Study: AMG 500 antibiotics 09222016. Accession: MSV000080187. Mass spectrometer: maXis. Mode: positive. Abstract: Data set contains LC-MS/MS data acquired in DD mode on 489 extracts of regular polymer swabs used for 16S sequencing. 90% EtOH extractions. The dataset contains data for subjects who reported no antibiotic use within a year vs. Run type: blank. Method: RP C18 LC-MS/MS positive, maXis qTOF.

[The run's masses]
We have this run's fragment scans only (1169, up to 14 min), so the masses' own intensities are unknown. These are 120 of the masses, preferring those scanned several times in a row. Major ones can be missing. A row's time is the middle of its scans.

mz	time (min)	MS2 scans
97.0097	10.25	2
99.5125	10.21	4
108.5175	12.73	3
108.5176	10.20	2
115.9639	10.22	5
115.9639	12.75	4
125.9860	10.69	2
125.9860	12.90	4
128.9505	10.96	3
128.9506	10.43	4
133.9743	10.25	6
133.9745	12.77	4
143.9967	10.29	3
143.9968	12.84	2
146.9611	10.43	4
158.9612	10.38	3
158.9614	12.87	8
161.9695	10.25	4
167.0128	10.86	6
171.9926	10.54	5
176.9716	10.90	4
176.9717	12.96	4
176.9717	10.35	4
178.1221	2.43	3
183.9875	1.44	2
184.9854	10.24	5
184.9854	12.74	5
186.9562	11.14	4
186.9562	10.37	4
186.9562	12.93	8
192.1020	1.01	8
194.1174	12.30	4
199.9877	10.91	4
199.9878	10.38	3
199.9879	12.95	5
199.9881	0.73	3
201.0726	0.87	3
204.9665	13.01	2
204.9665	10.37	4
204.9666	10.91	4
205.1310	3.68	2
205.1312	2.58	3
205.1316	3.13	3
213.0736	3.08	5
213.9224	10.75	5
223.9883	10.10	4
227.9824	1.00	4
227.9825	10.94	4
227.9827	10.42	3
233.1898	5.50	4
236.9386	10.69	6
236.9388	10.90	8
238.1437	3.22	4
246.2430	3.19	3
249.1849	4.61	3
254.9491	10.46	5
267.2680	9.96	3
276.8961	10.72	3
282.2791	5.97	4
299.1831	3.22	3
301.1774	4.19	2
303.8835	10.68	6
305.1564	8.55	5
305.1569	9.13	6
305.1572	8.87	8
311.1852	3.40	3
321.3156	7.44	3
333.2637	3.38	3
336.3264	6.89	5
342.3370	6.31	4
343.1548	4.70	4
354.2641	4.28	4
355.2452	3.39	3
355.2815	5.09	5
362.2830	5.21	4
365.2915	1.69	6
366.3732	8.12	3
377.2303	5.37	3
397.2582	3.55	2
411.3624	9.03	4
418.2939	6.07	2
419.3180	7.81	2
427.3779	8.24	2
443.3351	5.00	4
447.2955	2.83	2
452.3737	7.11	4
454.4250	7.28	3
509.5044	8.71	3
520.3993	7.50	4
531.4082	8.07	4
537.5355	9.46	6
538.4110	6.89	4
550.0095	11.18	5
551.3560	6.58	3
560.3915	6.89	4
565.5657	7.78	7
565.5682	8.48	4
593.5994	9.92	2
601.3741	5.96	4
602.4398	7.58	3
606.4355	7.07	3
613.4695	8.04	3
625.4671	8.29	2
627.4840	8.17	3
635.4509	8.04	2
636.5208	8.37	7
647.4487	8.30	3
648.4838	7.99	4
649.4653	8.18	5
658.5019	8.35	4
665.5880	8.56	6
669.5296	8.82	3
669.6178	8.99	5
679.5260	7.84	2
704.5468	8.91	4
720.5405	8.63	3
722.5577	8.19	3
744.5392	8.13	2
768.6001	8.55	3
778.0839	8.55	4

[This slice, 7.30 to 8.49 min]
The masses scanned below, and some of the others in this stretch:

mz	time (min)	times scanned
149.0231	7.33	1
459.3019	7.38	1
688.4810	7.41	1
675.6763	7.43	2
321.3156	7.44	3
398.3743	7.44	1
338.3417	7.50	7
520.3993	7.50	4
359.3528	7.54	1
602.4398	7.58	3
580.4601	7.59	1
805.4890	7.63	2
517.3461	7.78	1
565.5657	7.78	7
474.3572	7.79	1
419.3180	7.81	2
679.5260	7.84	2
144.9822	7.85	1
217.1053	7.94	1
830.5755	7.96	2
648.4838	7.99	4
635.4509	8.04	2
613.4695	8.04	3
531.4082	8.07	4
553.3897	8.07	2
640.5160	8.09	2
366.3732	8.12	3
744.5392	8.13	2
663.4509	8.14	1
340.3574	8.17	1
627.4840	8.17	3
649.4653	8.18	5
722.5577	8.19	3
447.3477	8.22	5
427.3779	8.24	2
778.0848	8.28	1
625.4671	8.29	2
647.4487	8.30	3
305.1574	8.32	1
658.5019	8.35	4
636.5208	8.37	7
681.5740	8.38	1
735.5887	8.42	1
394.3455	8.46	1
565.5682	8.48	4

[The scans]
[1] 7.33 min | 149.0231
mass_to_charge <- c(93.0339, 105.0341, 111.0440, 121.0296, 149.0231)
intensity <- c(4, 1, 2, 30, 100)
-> Best ion formula, uncertain: C8H5O3+. A better scan would help confirm this.

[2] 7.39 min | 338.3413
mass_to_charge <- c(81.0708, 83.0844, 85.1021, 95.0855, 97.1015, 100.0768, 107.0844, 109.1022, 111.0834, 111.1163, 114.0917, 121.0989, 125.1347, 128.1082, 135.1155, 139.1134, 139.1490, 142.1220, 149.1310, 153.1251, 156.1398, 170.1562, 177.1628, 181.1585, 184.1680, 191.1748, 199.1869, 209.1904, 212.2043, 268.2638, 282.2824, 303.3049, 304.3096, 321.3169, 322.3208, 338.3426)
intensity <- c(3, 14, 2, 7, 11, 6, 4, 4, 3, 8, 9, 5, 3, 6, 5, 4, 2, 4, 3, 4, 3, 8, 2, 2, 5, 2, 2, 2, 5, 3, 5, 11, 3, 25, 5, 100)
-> Ion C22H44NO+, likely [M+H]+ of C22H43NO; structure open. Likely class: Fatty Acyls.
Annotated peaks: m/z 81.0708 C6H9+ | m/z 83.0844 C6H11+ | m/z 85.1021 C6H13+ | m/z 95.0855 C7H11+ | m/z 97.1015 C7H13+ | m/z 111.1163 C8H15+ | m/z 114.0917 C6H12NO+ | m/z 139.1490 C10H19+ | m/z 142.1220 C8H16NO+ | m/z 177.1628 C13H21+ | m/z 181.1585 C12H21O+ | m/z 209.1904 C14H25O+ | m/z 268.2638 C17H34NO+ loss of C5H10 | m/z 303.3049 C22H39+ loss of H2O + NH3 | m/z 321.3169 C22H41O+ loss of NH3 | m/z 338.3426 C22H44NO+ (precursor)

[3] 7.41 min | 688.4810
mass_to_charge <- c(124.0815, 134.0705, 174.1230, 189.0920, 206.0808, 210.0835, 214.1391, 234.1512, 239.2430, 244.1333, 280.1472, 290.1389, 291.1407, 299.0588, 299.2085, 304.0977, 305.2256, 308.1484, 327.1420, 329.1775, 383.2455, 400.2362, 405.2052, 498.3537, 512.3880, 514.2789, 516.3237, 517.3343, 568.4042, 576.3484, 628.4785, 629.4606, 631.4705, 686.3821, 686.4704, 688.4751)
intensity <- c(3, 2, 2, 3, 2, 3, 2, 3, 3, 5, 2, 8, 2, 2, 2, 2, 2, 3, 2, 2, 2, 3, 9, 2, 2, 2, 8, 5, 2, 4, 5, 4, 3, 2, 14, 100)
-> No confident formula. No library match.

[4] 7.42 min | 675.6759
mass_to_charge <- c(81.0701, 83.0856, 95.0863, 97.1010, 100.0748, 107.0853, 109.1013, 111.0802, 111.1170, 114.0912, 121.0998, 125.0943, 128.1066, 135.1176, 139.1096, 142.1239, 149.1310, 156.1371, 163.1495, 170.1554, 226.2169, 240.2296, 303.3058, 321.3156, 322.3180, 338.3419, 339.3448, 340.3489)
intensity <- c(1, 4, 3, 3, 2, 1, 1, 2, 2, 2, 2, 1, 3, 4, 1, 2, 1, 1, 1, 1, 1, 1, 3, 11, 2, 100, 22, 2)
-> Composition C44H87N2O2+; not identified further. Likely class: Fatty Acyls.
Annotated peaks: m/z 83.0856 C6H11+ | m/z 321.3156 C22H41O+ | m/z 338.3419 C22H44NO+

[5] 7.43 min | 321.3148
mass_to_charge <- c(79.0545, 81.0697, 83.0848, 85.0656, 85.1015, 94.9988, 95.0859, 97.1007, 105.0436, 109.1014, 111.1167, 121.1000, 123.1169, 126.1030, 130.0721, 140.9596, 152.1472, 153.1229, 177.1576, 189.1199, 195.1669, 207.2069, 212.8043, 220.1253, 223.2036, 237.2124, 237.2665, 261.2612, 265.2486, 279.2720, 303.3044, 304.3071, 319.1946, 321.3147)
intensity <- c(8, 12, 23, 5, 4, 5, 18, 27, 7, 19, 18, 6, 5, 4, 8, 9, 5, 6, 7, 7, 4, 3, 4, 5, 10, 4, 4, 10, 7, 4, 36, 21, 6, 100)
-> Composition C22H41O+; not identified further.
Annotated peaks: m/z 79.0545 C6H7+ | m/z 81.0697 C6H9+ | m/z 83.0848 C6H11+ | m/z 85.0656 C5H9O+ | m/z 85.1015 C6H13+ | m/z 95.0859 C7H11+ | m/z 97.1007 C7H13+ | m/z 109.1014 C8H13+ | m/z 111.1167 C8H15+ | m/z 123.1169 C9H15+ | m/z 303.3044 C22H39+ loss of H2O | m/z 321.3147 C22H41O+ (precursor)

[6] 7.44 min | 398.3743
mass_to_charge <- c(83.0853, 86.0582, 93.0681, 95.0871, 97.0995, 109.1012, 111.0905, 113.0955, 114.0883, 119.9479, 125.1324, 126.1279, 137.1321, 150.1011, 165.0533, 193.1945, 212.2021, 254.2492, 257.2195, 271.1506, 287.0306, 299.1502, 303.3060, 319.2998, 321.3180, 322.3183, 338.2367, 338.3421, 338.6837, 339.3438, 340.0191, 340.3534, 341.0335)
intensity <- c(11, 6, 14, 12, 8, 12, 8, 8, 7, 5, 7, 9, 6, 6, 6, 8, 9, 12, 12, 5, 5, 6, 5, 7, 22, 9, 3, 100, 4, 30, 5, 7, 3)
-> Formula candidates: C23H48N3O2+ 0.12. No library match.

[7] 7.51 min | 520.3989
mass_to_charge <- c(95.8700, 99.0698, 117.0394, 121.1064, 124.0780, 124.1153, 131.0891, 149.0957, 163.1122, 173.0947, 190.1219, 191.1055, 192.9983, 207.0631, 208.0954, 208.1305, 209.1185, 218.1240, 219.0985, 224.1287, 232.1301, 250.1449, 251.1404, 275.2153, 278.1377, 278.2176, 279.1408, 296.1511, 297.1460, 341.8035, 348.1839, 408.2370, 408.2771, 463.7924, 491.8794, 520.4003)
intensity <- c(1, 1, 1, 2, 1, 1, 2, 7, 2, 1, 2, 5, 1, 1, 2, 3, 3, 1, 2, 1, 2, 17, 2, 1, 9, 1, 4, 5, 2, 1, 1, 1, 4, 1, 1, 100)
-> Best ion formula, uncertain: C31H54NO5+. A better scan would help confirm this.
Annotated peaks: m/z 149.0957 C10H13O+ | m/z 163.1122 C11H15O+ | m/z 190.1219 C12H16NO+ | m/z 191.1055 C12H15O2+ | m/z 208.0954 C11H14NO3+ | m/z 209.1185 C12H17O3+ | m/z 224.1287 C12H18NO3+ | m/z 250.1449 C14H20NO3+ | m/z 278.1377 C15H20NO4+ | m/z 520.4003 C31H54NO5+ (precursor)

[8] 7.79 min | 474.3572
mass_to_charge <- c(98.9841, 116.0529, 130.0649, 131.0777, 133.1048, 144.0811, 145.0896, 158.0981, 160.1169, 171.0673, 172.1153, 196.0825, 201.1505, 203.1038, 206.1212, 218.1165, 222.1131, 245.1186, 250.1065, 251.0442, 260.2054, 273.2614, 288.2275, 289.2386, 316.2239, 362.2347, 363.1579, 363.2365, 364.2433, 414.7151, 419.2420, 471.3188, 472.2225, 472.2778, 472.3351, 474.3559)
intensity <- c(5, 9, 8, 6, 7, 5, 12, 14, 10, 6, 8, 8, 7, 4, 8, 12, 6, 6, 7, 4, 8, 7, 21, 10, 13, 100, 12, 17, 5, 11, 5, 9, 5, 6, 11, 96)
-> Best ion formula, uncertain: C29H48NO4+. Likely class: Quinolines and derivatives.
Annotated peaks: m/z 130.0649 C9H8N+ | m/z 144.0811 C10H10N+ | m/z 218.1165 C13H16NO2+ | m/z 222.1131 C12H16NO3+ | m/z 245.1186 C15H17O3+ | m/z 250.1065 C13H16NO4+ | m/z 289.2386 C16H33O4+ | m/z 362.2347 C21H32NO4+ | m/z 474.3559 C29H48NO4+ (precursor)

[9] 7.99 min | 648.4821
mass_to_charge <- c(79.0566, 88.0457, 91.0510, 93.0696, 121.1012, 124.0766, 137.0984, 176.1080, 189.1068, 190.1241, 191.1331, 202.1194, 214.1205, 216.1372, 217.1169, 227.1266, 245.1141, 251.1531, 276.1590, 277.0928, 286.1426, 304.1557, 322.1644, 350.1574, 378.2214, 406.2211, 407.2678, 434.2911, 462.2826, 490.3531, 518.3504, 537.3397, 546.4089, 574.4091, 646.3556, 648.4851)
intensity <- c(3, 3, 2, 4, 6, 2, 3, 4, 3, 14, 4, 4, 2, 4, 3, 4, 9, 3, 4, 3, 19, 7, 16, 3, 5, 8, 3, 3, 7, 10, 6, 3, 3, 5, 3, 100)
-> No confident formula. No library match.

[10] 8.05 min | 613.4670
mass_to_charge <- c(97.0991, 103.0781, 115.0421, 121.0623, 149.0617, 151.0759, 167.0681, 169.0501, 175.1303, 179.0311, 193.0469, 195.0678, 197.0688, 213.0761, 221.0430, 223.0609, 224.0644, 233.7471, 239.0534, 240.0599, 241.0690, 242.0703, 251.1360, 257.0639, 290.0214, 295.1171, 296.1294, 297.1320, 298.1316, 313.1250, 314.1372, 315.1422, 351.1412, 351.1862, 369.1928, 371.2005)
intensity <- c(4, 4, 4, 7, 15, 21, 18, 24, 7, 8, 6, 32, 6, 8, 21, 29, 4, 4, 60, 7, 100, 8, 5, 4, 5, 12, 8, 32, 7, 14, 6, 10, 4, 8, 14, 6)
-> Ion C35H65O8+, likely [M+H]+ of C35H64O8; structure open.
Annotated peaks: m/z 151.0759 C9H11O2+ | m/z 169.0501 C8H9O4+ | m/z 213.0761 C10H13O5+ | m/z 221.0430 C11H9O5+ | m/z 223.0609 C11H11O5+ | m/z 239.0534 C11H11O6+ | m/z 241.0690 C11H13O6+ | m/z 257.0639 C11H13O7+ | m/z 295.1171 C15H19O6+ | m/z 297.1320 C15H21O6+ | m/z 315.1422 C15H23O7+

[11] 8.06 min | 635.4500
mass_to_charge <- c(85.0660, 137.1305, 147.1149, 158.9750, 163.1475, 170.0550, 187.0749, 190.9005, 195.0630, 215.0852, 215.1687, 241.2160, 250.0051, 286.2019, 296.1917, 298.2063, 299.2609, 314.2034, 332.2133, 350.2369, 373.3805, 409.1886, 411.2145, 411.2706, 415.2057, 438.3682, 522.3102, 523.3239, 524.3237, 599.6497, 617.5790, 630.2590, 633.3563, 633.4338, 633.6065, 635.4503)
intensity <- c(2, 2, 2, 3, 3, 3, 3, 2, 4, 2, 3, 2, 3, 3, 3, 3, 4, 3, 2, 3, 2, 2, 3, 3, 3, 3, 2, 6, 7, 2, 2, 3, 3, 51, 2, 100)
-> Comes out with scan 10, and the two masses fit one molecule, C35H64O8, as [M+H]+ there and [M+Na]+ here. The ion is then C35H64NaO8+.

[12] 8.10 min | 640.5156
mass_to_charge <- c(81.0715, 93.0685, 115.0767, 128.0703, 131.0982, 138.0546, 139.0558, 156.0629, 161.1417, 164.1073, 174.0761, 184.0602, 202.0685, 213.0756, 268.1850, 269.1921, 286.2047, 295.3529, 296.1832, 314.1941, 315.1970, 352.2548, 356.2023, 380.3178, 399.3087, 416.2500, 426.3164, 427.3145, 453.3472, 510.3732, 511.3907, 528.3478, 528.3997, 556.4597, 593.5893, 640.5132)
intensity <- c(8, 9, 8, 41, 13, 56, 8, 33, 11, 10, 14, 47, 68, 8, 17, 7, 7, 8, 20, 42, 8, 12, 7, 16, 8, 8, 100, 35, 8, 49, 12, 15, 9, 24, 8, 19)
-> Composition C37H70NO7+; not identified further. A better scan would help confirm this. Much of the strong signal is not assigned to this ion.

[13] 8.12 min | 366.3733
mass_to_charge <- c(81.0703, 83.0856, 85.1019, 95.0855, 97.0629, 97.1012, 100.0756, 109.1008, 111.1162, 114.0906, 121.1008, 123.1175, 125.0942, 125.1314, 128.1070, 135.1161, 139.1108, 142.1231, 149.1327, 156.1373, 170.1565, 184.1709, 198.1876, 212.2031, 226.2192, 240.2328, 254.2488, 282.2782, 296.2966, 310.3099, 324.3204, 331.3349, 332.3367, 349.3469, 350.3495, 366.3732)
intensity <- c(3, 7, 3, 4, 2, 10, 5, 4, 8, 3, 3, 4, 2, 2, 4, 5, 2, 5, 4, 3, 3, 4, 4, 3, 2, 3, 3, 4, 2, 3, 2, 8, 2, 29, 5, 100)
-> Ion C24H48NO+, likely [M+H]+ of C24H47NO; structure open. Likely class: Fatty Acyls.
Annotated peaks: m/z 81.0703 C6H9+ | m/z 83.0856 C6H11+ | m/z 85.1019 C6H13+ | m/z 95.0855 C7H11+ | m/z 97.1012 C7H13+ | m/z 100.0756 C5H10NO+ | m/z 109.1008 C8H13+ | m/z 111.1162 C8H15+ | m/z 114.0906 C6H12NO+ | m/z 121.1008 C9H13+ | m/z 123.1175 C9H15+ | m/z 125.1314 C9H17+ | m/z 128.1070 C7H14NO+ | m/z 135.1161 C10H15+ | m/z 139.1108 C9H15O+ | m/z 142.1231 C8H16NO+ | m/z 149.1327 C11H17+ | m/z 156.1373 C9H18NO+ | m/z 240.2328 C15H30NO+ | m/z 254.2488 C16H32NO+ | m/z 282.2782 C18H36NO+ loss of C6H12 | m/z 310.3099 C20H40NO+ loss of C4H8 | m/z 331.3349 C24H43+ loss of H2O + NH3 | m/z 349.3469 C24H45O+ loss of NH3 | m/z 366.3732 C24H48NO+ (precursor)

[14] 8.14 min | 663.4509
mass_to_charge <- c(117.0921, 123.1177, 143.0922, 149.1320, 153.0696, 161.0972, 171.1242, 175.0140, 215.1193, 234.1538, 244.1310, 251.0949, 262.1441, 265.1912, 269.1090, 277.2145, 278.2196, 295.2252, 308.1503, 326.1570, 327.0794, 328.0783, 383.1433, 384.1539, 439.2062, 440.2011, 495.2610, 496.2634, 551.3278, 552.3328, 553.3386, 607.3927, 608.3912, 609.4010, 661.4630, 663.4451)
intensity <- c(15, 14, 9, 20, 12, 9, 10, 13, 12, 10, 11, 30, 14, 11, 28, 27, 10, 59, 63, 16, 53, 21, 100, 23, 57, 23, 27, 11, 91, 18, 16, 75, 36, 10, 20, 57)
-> No confident formula. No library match.

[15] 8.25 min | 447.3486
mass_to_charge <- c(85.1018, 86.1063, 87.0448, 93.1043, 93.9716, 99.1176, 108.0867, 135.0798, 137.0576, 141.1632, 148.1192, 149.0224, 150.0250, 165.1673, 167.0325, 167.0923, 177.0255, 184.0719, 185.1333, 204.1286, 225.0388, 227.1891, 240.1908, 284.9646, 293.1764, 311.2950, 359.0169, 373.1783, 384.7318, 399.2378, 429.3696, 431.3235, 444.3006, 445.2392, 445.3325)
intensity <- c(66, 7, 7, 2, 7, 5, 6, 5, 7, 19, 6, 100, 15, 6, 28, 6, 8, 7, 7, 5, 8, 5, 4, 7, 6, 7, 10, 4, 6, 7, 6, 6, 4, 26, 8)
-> Ion C28H47O4+, likely [M+H]+ of C28H46O4; structure open. Likely class: Benzene and substituted derivatives.
Annotated peaks: m/z 85.1018 C6H13+ | m/z 87.0448 C4H7O2+ | m/z 99.1176 C7H15+ | m/z 135.0798 C9H11O+ | m/z 141.1632 C10H21+ | m/z 149.0224 C8H5O3+ | m/z 185.1333 C14H17+ | m/z 293.1764 C17H25O4+ | m/z 311.2950 C20H39O2+

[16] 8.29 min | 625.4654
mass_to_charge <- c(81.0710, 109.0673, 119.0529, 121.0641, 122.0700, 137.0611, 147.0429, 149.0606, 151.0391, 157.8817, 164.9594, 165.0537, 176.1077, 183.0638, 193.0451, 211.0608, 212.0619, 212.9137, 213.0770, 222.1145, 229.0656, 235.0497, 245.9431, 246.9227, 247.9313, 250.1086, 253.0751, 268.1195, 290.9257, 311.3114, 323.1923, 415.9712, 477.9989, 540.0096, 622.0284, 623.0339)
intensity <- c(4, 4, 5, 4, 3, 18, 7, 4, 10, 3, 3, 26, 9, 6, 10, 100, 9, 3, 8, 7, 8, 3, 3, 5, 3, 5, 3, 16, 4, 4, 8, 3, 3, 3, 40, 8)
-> Ion C34H66NaO8+, likely [M+Na]+ of C34H66O8; structure open. This ion alone may not settle the call.
Annotated peaks: m/z 147.0429 C9H7O2+ | m/z 151.0391 C8H7O3+ | m/z 165.0537 C9H9O3+ | m/z 183.0638 C7H12NaO4+ | m/z 211.0608 C10H11O5+

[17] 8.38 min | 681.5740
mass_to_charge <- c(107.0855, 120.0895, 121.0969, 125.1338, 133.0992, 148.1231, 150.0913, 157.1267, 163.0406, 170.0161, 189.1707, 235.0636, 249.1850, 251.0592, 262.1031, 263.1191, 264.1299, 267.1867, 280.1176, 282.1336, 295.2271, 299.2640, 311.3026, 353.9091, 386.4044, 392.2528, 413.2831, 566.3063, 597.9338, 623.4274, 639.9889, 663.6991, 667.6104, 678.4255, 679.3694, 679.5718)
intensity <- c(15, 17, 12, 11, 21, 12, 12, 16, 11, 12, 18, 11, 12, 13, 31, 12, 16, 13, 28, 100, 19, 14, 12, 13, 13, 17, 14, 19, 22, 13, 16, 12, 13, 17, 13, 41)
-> No confident formula. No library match.

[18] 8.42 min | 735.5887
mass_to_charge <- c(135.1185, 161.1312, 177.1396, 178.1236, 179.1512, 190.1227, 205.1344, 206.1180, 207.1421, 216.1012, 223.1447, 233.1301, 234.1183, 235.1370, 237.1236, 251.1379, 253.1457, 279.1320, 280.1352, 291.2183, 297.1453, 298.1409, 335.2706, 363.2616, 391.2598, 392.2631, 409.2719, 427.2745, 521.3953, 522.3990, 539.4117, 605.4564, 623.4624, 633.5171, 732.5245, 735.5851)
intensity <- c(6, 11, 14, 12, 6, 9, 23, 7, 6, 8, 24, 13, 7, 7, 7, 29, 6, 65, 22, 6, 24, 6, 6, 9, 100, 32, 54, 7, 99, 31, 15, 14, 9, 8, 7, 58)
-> Ion C43H79N2O7+, likely [M+H]+ of C43H78N2O7; structure open.
Annotated peaks: m/z 177.1396 C11H17N2+ | m/z 178.1236 C11H16NO+ | m/z 190.1227 C12H16NO+ | m/z 205.1344 C12H17N2O+ | m/z 206.1180 C12H16NO2+ | m/z 216.1012 C13H14NO2+ | m/z 223.1447 C12H19N2O2+ | m/z 237.1236 C12H17N2O3+ | m/z 251.1379 C13H19N2O3+ | m/z 279.1320 C14H19N2O4+ | m/z 297.1453 C14H21N2O5+ | m/z 335.2706 C20H35N2O2+ | m/z 391.2598 C22H35N2O4+ | m/z 409.2719 C22H37N2O5+ | m/z 521.3953 C30H53N2O5+ | m/z 623.4624 C35H63N2O7+ | m/z 633.5171 C38H69N2O5+ | m/z 735.5851 C43H79N2O7+ (precursor)

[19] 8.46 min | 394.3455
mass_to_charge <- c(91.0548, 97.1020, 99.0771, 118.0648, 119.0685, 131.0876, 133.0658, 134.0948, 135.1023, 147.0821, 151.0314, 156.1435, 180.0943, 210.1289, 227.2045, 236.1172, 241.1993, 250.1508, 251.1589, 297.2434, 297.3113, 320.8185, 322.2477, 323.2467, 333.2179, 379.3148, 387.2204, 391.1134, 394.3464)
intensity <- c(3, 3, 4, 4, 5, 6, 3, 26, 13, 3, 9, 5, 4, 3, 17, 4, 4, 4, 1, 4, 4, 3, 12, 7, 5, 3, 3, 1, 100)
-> Composition C28H44N+; not identified further. A better scan would help confirm this.

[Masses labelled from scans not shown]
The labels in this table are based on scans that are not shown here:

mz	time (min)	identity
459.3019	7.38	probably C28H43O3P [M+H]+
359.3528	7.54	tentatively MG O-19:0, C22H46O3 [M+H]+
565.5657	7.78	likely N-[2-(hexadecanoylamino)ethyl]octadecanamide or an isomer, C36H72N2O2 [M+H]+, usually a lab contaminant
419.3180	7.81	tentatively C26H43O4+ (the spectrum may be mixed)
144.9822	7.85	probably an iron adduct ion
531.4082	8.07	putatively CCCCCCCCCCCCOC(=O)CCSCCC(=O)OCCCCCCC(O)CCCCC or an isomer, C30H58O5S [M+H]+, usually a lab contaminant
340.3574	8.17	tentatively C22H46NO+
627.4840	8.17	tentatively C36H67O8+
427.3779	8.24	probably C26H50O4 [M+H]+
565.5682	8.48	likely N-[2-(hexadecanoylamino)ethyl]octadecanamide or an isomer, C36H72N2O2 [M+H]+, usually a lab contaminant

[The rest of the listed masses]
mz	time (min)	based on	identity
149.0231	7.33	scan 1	tentatively C8H5O3+
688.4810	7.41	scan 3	unlabelled
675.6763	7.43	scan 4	C44H87N2O2+
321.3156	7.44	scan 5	C22H41O+
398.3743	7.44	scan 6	unlabelled
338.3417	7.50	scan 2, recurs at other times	probably C22H43NO [M+H]+ (perhaps background, or a peak's tail)
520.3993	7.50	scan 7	tentatively C31H54NO5+
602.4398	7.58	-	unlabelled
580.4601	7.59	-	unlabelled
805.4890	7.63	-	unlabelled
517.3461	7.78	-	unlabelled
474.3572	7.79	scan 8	tentatively C29H48NO4+
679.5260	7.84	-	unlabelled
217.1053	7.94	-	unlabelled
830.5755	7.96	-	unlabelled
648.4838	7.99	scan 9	unlabelled
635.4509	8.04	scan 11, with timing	probably [M+Na]+ of the molecule that gives 613.4695 (C35H64O8)
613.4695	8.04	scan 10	probably C35H64O8 [M+H]+
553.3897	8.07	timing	probably [M+Na]+ of the molecule that gives 531.4082 (putatively CCCCCCCCCCCCOC(=O)CCSCCC(=O)OCCCCCCC(O)CCCCC or an isomer), usually a lab contaminant
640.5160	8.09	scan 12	probably C37H70NO7+ (the spectrum may be mixed)
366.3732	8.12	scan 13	probably C24H47NO [M+H]+
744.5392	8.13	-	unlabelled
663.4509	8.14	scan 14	unlabelled
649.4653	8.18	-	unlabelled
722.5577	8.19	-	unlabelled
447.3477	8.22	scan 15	probably C28H46O4 [M+H]+
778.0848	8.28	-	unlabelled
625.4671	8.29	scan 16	probably C34H66O8 [M+Na]+
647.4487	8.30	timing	probably [M+2Na-H]+ of the molecule that gives 625.4671 (C34H66O8)
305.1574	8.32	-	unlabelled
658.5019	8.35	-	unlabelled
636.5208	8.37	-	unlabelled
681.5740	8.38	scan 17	unlabelled
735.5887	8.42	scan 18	probably C43H78N2O7 [M+H]+
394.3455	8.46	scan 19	probably C28H44N+

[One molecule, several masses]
- At 8.04 min, 2 masses probably come from one molecule, C35H64O8: 613.4695 [M+H]+ and 635.4509 [M+Na]+.
- At 8.07 min, 2 masses probably come from one molecule, putatively CCCCCCCCCCCCOC(=O)CCSCCC(=O)OCCCCCCC(O)CCCCC or an isomer (C30H58O5S), usually a lab contaminant: 531.4082 [M+H]+ and 553.3897 [M+Na]+.
- At 8.29 min, 2 masses probably come from one molecule, C34H66O8: 625.4671 [M+Na]+ and 647.4487 [M+2Na-H]+.